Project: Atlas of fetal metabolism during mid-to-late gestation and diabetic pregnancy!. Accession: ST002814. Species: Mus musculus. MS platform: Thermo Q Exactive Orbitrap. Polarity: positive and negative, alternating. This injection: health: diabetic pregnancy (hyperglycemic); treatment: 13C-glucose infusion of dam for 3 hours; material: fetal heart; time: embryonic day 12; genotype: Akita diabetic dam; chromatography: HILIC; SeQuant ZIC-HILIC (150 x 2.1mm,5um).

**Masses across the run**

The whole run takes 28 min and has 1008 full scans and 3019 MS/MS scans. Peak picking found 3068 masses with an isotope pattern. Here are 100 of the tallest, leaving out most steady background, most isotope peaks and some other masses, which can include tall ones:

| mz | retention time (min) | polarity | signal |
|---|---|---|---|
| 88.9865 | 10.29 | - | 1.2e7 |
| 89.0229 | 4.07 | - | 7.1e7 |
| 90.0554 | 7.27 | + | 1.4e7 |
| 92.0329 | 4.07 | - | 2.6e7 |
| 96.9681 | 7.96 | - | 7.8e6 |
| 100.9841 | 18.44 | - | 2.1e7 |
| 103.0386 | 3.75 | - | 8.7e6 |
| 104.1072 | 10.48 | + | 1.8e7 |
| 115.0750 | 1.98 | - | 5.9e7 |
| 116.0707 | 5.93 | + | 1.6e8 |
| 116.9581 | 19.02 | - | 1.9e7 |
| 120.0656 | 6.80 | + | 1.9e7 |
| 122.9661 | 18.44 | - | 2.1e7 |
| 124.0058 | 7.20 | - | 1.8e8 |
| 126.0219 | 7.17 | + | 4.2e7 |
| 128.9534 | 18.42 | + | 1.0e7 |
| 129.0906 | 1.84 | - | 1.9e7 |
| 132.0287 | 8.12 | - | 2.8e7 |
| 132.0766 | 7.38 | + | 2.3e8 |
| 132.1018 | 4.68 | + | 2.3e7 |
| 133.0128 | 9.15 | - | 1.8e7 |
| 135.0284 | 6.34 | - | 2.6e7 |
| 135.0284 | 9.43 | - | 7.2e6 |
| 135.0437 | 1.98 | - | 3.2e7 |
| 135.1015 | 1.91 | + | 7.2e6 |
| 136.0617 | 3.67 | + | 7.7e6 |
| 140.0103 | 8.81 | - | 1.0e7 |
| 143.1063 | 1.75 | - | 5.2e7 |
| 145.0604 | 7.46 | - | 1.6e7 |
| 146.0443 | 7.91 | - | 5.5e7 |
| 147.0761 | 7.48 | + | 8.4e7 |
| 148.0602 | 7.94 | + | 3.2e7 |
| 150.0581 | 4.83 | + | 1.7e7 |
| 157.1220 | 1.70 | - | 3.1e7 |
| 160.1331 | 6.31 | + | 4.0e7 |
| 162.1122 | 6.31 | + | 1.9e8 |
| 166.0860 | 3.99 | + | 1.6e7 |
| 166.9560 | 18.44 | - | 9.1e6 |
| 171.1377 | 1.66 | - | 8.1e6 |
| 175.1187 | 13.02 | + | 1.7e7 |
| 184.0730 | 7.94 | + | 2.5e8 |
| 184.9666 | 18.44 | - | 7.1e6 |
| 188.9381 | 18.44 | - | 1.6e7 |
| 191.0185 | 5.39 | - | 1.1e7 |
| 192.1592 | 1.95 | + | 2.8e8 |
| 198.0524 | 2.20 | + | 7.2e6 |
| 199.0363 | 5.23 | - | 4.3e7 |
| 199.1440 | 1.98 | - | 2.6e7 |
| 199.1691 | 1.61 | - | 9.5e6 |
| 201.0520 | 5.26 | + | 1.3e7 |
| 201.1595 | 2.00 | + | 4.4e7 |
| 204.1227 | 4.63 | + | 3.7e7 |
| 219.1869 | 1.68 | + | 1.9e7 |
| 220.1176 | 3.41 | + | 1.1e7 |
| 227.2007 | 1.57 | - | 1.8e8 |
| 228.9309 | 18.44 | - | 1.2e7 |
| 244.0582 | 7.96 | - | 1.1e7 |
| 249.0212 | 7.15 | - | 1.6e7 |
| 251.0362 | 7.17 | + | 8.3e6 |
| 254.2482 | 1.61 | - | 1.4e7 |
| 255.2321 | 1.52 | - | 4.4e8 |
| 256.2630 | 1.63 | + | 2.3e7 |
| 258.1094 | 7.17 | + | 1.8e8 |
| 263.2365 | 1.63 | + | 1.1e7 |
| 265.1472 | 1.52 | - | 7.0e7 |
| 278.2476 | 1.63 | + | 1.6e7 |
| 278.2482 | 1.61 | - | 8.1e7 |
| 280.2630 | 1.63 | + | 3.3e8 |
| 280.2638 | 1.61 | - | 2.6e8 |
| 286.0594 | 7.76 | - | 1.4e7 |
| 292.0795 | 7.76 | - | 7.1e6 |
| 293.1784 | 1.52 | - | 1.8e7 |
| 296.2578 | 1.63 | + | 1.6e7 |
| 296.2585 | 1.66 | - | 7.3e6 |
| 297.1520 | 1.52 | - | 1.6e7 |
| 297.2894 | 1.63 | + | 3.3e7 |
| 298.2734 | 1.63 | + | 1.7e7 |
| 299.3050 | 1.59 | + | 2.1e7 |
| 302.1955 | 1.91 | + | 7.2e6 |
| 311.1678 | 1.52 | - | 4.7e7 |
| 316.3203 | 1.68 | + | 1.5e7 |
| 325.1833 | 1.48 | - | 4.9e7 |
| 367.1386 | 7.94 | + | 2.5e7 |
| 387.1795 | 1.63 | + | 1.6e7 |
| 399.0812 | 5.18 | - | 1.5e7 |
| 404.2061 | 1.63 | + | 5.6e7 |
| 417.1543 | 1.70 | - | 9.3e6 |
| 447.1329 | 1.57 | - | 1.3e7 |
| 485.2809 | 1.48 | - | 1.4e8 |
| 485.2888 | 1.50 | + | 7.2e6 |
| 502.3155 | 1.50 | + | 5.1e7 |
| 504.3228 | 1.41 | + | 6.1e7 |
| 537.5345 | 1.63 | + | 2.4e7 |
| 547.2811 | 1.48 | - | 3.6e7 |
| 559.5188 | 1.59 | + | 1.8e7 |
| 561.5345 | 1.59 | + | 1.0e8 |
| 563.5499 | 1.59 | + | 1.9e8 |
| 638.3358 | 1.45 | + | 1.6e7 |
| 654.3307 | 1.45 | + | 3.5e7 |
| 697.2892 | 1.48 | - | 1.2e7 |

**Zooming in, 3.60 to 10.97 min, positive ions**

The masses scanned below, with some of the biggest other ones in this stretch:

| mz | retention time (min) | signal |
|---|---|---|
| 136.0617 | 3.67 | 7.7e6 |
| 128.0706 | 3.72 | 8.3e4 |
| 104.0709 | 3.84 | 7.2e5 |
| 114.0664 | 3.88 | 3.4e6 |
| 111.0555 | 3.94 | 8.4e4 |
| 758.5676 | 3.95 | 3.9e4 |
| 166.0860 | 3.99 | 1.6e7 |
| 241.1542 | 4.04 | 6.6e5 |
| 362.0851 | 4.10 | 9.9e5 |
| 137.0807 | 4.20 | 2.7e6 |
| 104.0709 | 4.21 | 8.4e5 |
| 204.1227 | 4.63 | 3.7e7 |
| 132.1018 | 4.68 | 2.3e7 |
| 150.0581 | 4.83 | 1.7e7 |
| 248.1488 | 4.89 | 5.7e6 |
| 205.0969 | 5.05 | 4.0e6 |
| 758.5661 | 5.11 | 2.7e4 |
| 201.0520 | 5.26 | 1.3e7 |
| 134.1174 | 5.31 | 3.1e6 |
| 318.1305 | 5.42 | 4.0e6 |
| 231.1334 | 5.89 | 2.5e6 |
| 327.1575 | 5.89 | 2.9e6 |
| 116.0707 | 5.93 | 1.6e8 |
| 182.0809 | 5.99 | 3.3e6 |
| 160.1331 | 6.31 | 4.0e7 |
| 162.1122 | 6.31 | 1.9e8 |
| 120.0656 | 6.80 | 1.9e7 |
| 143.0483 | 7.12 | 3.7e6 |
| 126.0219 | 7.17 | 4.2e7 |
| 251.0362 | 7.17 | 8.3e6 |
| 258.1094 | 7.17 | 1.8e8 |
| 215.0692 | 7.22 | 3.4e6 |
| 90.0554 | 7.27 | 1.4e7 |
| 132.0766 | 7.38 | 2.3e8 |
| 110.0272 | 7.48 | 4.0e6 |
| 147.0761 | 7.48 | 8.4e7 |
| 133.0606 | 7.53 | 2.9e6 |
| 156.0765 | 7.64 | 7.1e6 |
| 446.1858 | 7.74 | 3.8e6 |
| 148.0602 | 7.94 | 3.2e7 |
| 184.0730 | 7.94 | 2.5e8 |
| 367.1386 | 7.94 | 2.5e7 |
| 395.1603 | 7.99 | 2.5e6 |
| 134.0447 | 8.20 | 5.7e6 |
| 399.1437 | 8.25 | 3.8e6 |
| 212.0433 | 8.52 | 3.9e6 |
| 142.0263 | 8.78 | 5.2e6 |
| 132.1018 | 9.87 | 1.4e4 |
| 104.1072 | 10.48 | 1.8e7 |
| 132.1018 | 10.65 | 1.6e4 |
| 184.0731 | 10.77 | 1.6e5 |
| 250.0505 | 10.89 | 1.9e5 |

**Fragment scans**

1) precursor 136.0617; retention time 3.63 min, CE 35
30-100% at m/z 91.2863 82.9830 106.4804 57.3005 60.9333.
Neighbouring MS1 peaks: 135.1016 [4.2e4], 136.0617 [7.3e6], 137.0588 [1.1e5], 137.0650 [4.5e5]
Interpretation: Best ion formula, uncertain: C5H6N5+. This scan alone may not settle the call. Some main peaks are unassigned, so the spectrum may be mixed.

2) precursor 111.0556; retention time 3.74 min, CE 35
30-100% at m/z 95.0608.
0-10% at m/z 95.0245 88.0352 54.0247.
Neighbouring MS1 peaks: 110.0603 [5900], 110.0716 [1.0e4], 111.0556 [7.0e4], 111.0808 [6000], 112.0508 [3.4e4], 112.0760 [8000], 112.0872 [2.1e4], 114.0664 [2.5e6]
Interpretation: Best ion formula, uncertain: C5H7N2O+.

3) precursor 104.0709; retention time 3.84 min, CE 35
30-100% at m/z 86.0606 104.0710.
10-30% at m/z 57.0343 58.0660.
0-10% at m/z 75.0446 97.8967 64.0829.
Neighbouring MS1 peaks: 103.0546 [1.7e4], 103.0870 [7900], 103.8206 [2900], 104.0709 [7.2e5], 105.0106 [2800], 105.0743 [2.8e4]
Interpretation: [M+H]+ of C4H9NO2; a weak lead is 3-aminoisobutanoic acid, CC(CN)C(=O)O or something close to it.
Candidates for C4H9NO2 [M+H]+, with the chance of each: 3-aminoisobutanoic acid, CC(CN)C(=O)O, p=40% | other, p=60%
Fragment ions: m/z 57.0343 C3H5O+ loss of CH5NO | m/z 58.0660 C3H8N+ loss of CH2O2 | m/z 75.0446 C3H7O2+ loss of CH3N | m/z 86.0606 C4H8NO+ loss of H2O | m/z 104.0710 precursor

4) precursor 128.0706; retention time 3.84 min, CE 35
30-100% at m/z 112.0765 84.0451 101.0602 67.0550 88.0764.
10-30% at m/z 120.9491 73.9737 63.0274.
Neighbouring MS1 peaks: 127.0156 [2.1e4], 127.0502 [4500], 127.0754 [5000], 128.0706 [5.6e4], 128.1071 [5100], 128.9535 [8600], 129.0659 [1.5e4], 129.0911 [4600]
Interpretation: Best ion formula, uncertain: C6H10NO2+.
Fragment ions: m/z 67.0550 C5H7+ loss of CH3NO2 | m/z 84.0451 C4H6NO+ loss of C2H4O | m/z 101.0602 C5H9O2+ loss of HCN

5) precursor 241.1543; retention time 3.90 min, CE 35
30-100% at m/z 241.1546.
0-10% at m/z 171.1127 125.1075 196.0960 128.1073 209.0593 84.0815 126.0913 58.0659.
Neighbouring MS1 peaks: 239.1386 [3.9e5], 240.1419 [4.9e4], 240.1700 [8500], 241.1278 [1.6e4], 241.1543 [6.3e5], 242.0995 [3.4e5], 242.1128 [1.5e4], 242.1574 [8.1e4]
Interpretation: Best ion formula, uncertain: C12H21N2O3+.
Fragment ions: m/z 58.0659 C3H8N+ loss of C9H13NO3 | m/z 84.0815 C5H10N+ loss of C7H11NO3 | m/z 125.1075 C7H13N2+ loss of C5H8O3 | m/z 126.0913 C7H12NO+ loss of C5H9NO2 | m/z 128.1073 C7H14NO+ loss of C5H7NO2 | m/z 171.1127 C8H15N2O2+ loss of C4H6O | m/z 241.1546 precursor

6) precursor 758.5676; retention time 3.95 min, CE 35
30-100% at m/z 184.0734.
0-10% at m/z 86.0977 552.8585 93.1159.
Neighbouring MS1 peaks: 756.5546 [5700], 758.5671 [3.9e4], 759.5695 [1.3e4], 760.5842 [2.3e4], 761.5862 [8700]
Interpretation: Lipid PC 34:2 (C42H80NO8P, [M+H]+); chains and positions are not fixed.
Fragment ions: m/z 184.0734 C5H15NO4P+

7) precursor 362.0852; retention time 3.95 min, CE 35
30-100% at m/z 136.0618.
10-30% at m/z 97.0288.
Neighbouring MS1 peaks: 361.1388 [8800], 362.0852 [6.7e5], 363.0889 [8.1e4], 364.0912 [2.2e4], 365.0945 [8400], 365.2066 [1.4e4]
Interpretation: Tentatively COP(=O)(O)OCC1OC(n2cnc3c(N)ncnc32)C(O)C1O (C11H16N5O7P, [M+H]+). Likely class: Purine nucleotides.
Candidates for C11H16N5O7P [M+H]+, with the chance of each: COP(=O)(O)OCC1OC(n2cnc3c(N)ncnc32)C(O)C1O, p=69% | other, p=31%
Fragment ions: m/z 97.0288 C5H5O2+ | m/z 136.0618 C5H6N5+

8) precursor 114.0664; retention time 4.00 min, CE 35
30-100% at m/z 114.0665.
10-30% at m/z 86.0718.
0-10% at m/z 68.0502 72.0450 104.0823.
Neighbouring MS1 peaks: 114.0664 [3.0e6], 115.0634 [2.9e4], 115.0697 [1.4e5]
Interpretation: Tentatively Creatinine, CN1CC(=O)NC1=N (C4H7N3O, [M+H]+). Likely class: Carboxylic acids and derivatives.
Candidates, with the chance of each: Creatinine, CN1CC(=O)NC1=N as [M+H]+, p=59% | Creatine, CN(CC(=O)O)C(=N)N as [M+H-H2O]+, p=5% | other, p=36%
Fragment ions: m/z 72.0450 C3H6NO+ loss of CH2N2 | m/z 86.0718 C3H8N3+ loss of CO | m/z 114.0665 precursor

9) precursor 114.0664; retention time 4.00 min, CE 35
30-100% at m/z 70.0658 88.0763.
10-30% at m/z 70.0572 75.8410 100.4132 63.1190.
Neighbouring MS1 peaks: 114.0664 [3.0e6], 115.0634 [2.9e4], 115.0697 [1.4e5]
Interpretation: Ion C4H8N3O+, likely [M+H]+ of C4H7N3O; structure open. Some main peaks are unassigned, so the spectrum may be mixed.

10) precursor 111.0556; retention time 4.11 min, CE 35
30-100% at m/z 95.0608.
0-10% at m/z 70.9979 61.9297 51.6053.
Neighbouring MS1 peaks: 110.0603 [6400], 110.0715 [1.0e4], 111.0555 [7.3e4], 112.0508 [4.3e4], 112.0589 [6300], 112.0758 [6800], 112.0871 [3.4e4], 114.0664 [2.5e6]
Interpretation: Composition C5H7N2O+; not identified further. This scan alone may not settle the call.

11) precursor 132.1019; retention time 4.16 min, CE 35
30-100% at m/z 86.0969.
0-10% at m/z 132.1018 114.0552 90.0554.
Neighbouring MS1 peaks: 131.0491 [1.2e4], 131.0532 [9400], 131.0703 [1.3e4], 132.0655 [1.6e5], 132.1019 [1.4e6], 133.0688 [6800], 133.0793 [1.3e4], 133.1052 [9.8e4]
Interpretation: Ion C6H14NO2+, likely [M+H]+ of C6H13NO2; structure open. Likely class: Carboxylic acids and derivatives.
Candidates for C6H13NO2 [M+H]+, with the chance of each: Isoleucine, CCC(C)C(N)C(=O)O, p=27% | Leucine, CC(C)CC(N)C(=O)O, p=5% | other, p=68%
Fragment ions: m/z 86.0969 C5H12N+ loss of CH2O2 | m/z 132.1018 precursor

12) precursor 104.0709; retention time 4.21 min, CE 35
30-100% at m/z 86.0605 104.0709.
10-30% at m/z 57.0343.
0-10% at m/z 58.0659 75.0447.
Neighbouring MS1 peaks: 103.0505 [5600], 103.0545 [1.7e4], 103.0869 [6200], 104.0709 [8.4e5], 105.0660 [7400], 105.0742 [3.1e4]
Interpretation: [M+H]+ of C4H9NO2; a weak lead is 3-aminoisobutanoic acid, CC(CN)C(=O)O or something close to it.
Candidates for C4H9NO2 [M+H]+, with the chance of each: 3-aminoisobutanoic acid, CC(CN)C(=O)O, p=40% | other, p=60%
Fragment ions: m/z 57.0343 C3H5O+ loss of CH5NO | m/z 58.0659 C3H8N+ loss of CH2O2 | m/z 75.0447 C3H7O2+ loss of CH3N | m/z 86.0605 C4H8NO+ loss of H2O | m/z 104.0709 precursor

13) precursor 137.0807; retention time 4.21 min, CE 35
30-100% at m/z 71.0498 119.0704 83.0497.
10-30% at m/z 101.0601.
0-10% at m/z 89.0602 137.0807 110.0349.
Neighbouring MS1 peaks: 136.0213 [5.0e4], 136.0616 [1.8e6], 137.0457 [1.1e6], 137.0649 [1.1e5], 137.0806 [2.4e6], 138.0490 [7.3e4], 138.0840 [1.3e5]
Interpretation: [M+H]+ of C5H12O4, probably Pentaerythritol, OCC(CO)(CO)CO.
Candidates for C5H12O4 [M+H]+, with the chance of each: Pentaerythritol, OCC(CO)(CO)CO, p=73% | 2-Methylerythritol, CC(O)(CO)C(O)CO, p=4% | other, p=23%
Fragment ions: m/z 71.0498 C4H7O+ | m/z 83.0497 C5H7O+ loss of 3 H2O | m/z 89.0602 C4H9O2+ loss of CH4O2 | m/z 101.0601 C5H9O2+ loss of 2 H2O | m/z 119.0704 C5H11O3+ loss of H2O | m/z 137.0807 precursor

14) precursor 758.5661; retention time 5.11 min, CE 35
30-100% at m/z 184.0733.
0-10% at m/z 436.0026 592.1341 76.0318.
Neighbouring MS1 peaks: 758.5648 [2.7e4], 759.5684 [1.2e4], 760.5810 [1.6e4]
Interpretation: Ion C42H81NO8P+, likely [M+H]+ of C42H80NO8P; structure open. Likely class: Glycerophospholipids.
Fragment ions: m/z 184.0733 C5H15NO4P+

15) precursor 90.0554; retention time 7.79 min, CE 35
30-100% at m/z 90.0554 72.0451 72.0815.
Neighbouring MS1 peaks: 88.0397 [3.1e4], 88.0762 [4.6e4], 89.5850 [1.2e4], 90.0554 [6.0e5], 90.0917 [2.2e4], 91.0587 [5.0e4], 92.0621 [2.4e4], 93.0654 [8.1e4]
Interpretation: Composition C3H8NO2+; not identified further. May be an in-source fragment.
Fragment ions: m/z 72.0451 C3H6NO+ loss of H2O | m/z 90.0554 precursor

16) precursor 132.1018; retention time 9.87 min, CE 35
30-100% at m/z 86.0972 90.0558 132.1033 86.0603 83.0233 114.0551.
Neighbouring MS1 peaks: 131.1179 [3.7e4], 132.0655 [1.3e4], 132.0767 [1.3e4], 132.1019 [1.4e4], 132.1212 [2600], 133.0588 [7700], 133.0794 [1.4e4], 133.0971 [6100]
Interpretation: Ion C6H14NO2+, likely [M+H]+ of C6H13NO2; structure open. Likely class: Carboxylic acids and derivatives.
Fragment ions: m/z 86.0603 C4H8NO+ loss of C2H6O | m/z 86.0972 C5H12N+ loss of CH2O2 | m/z 90.0558 C3H8NO2+ loss of C3H6 | m/z 132.1033 precursor

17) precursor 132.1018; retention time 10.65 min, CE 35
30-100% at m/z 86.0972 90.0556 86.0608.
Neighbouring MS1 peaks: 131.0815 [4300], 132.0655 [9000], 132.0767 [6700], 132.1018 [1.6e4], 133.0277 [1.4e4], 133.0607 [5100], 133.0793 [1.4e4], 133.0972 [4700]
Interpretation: Ion C6H14NO2+, likely [M+H]+ of C6H13NO2; structure open.
Candidates for C6H13NO2 [M+H]+, with the chance of each: Isoleucine, CCC(C)C(N)C(=O)O, p=11% | other, p=89%
Fragment ions: m/z 86.0608 C4H8NO+ loss of C2H6O | m/z 86.0972 C5H12N+ loss of CH2O2 | m/z 90.0556 C3H8NO2+ loss of C3H6

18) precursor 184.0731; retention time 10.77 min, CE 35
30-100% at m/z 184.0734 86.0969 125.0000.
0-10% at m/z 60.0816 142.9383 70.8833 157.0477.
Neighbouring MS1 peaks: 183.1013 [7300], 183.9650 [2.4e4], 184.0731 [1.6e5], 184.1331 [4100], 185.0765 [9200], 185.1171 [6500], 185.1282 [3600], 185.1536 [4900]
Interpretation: Phosphocholine, C[N+](C)(C)CCOP(=O)([O-])O; C5H15NO4P, [M]+. No standard was run.
Candidates for C5H14NO4P [M]+, with the chance of each: Phosphocholine, C[N+](C)(C)CCOP(=O)([O-])O, p=95% | other, p=5%
Fragment ions: m/z 60.0816 C3H10N+ protonated trimethylamine | m/z 86.0969 C5H12N+ loss of H3PO4 | m/z 125.0000 C2H6O4P+ loss of C3H9N | m/z 184.0734 precursor

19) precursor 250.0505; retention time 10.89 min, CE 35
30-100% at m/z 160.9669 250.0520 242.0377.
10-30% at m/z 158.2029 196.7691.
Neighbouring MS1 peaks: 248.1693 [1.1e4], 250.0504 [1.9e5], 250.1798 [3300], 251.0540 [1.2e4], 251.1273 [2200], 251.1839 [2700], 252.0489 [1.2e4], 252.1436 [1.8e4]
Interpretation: Composition C7H17KNO4S+; not identified further. This ion alone may not settle the call.
Fragment ions: m/z 160.9669 C3H6KO3S+ loss of C4H11NO | m/z 250.0520 precursor

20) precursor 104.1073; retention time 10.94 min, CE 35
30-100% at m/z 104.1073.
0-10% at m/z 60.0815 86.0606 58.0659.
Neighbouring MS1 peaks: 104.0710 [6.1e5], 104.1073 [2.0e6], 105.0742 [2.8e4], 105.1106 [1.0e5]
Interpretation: Choline, C[N+](C)(C)CCO; C5H14NO, [M]+. No standard was run.
Candidates for C5H14NO [M]+, with the chance of each: Choline, C[N+](C)(C)CCO, p=92% | other, p=8%
Fragment ions: m/z 58.0659 C3H8N+ dimethyliminium | m/z 60.0815 C3H10N+ protonated trimethylamine | m/z 104.1073 precursor

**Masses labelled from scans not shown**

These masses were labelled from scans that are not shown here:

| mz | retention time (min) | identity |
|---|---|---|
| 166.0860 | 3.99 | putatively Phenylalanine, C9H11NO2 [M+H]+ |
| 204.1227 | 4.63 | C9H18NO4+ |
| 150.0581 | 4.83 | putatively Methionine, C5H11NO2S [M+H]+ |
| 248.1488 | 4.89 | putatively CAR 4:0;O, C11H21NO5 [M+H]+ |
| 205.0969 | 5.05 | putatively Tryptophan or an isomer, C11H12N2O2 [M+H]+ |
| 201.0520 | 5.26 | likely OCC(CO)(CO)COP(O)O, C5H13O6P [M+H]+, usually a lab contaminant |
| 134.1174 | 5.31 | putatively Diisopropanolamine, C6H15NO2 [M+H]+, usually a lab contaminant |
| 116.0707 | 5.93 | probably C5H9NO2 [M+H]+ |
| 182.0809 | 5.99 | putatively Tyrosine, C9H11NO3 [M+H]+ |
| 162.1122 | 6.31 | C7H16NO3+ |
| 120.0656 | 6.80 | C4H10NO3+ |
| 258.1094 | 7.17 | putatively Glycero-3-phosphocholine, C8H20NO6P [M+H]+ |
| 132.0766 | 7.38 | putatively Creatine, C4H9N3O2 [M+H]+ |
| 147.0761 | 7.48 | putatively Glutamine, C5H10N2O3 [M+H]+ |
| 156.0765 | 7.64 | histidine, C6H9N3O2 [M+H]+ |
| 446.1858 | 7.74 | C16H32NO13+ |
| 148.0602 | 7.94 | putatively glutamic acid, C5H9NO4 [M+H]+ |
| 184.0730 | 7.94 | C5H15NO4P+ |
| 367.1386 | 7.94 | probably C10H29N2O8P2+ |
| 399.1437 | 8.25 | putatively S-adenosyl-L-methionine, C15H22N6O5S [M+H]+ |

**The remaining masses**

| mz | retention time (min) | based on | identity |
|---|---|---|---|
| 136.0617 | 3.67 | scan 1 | tentatively C5H6N5+ (the spectrum may be mixed) |
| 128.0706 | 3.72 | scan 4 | tentatively C6H10NO2+ |
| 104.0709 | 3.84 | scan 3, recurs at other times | tentatively 3-aminoisobutanoic acid or an isomer, C4H9NO2 [M+H]+ (perhaps background, or a peak's tail) |
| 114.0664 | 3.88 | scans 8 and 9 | tentatively Creatinine, C4H7N3O [M+H]+ |
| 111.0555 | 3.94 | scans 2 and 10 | tentatively C5H7N2O+ |
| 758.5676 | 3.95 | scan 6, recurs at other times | PC 34:2, C42H80NO8P [M+H]+ (perhaps background, or a peak's tail) |
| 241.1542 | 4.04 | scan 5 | tentatively C12H21N2O3+ |
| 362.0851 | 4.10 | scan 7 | tentatively COP(=O)(O)OCC1OC(n2cnc3c(N)ncnc32)C(O)C1O, C11H16N5O7P [M+H]+ |
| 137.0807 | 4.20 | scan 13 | likely Pentaerythritol, C5H12O4 [M+H]+ |
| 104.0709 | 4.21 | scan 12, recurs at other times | tentatively 3-aminoisobutanoic acid or an isomer, C4H9NO2 [M+H]+ (perhaps background, or a peak's tail) |
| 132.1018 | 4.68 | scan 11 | probably C6H13NO2 [M+H]+ |
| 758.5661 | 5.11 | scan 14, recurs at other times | probably C42H80NO8P [M+H]+ (perhaps background, or a peak's tail) |
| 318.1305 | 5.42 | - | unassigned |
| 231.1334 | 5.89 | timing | probably [2M+H]+ of the molecule that gives 116.0707 (C5H9NO2) |
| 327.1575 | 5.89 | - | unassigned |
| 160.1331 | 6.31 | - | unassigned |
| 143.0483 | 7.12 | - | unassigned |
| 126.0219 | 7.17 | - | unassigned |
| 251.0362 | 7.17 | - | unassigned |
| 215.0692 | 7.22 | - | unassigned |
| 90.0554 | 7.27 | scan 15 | C3H8NO2+ |
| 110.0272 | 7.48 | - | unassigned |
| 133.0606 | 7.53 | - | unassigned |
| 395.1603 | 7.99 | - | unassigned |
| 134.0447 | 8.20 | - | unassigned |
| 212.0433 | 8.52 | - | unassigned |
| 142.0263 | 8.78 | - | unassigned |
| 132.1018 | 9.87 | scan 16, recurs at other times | probably C6H13NO2 [M+H]+ (perhaps background, or a peak's tail) |
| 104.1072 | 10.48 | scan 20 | Choline, C5H14NO [M]+ |
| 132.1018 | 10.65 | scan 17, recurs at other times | probably C6H13NO2 [M+H]+ (perhaps background, or a peak's tail) |
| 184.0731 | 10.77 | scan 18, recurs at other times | Phosphocholine, C5H15NO4P [M]+ (perhaps background, or a peak's tail) |
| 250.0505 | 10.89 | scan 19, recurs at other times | probably C7H17KNO4S+ (perhaps background, or a peak's tail) |

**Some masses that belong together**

- At 5.93 min, 2 masses probably come from one molecule, C5H9NO2: 116.0707 [M+H]+ and 231.1334 [2M+H]+.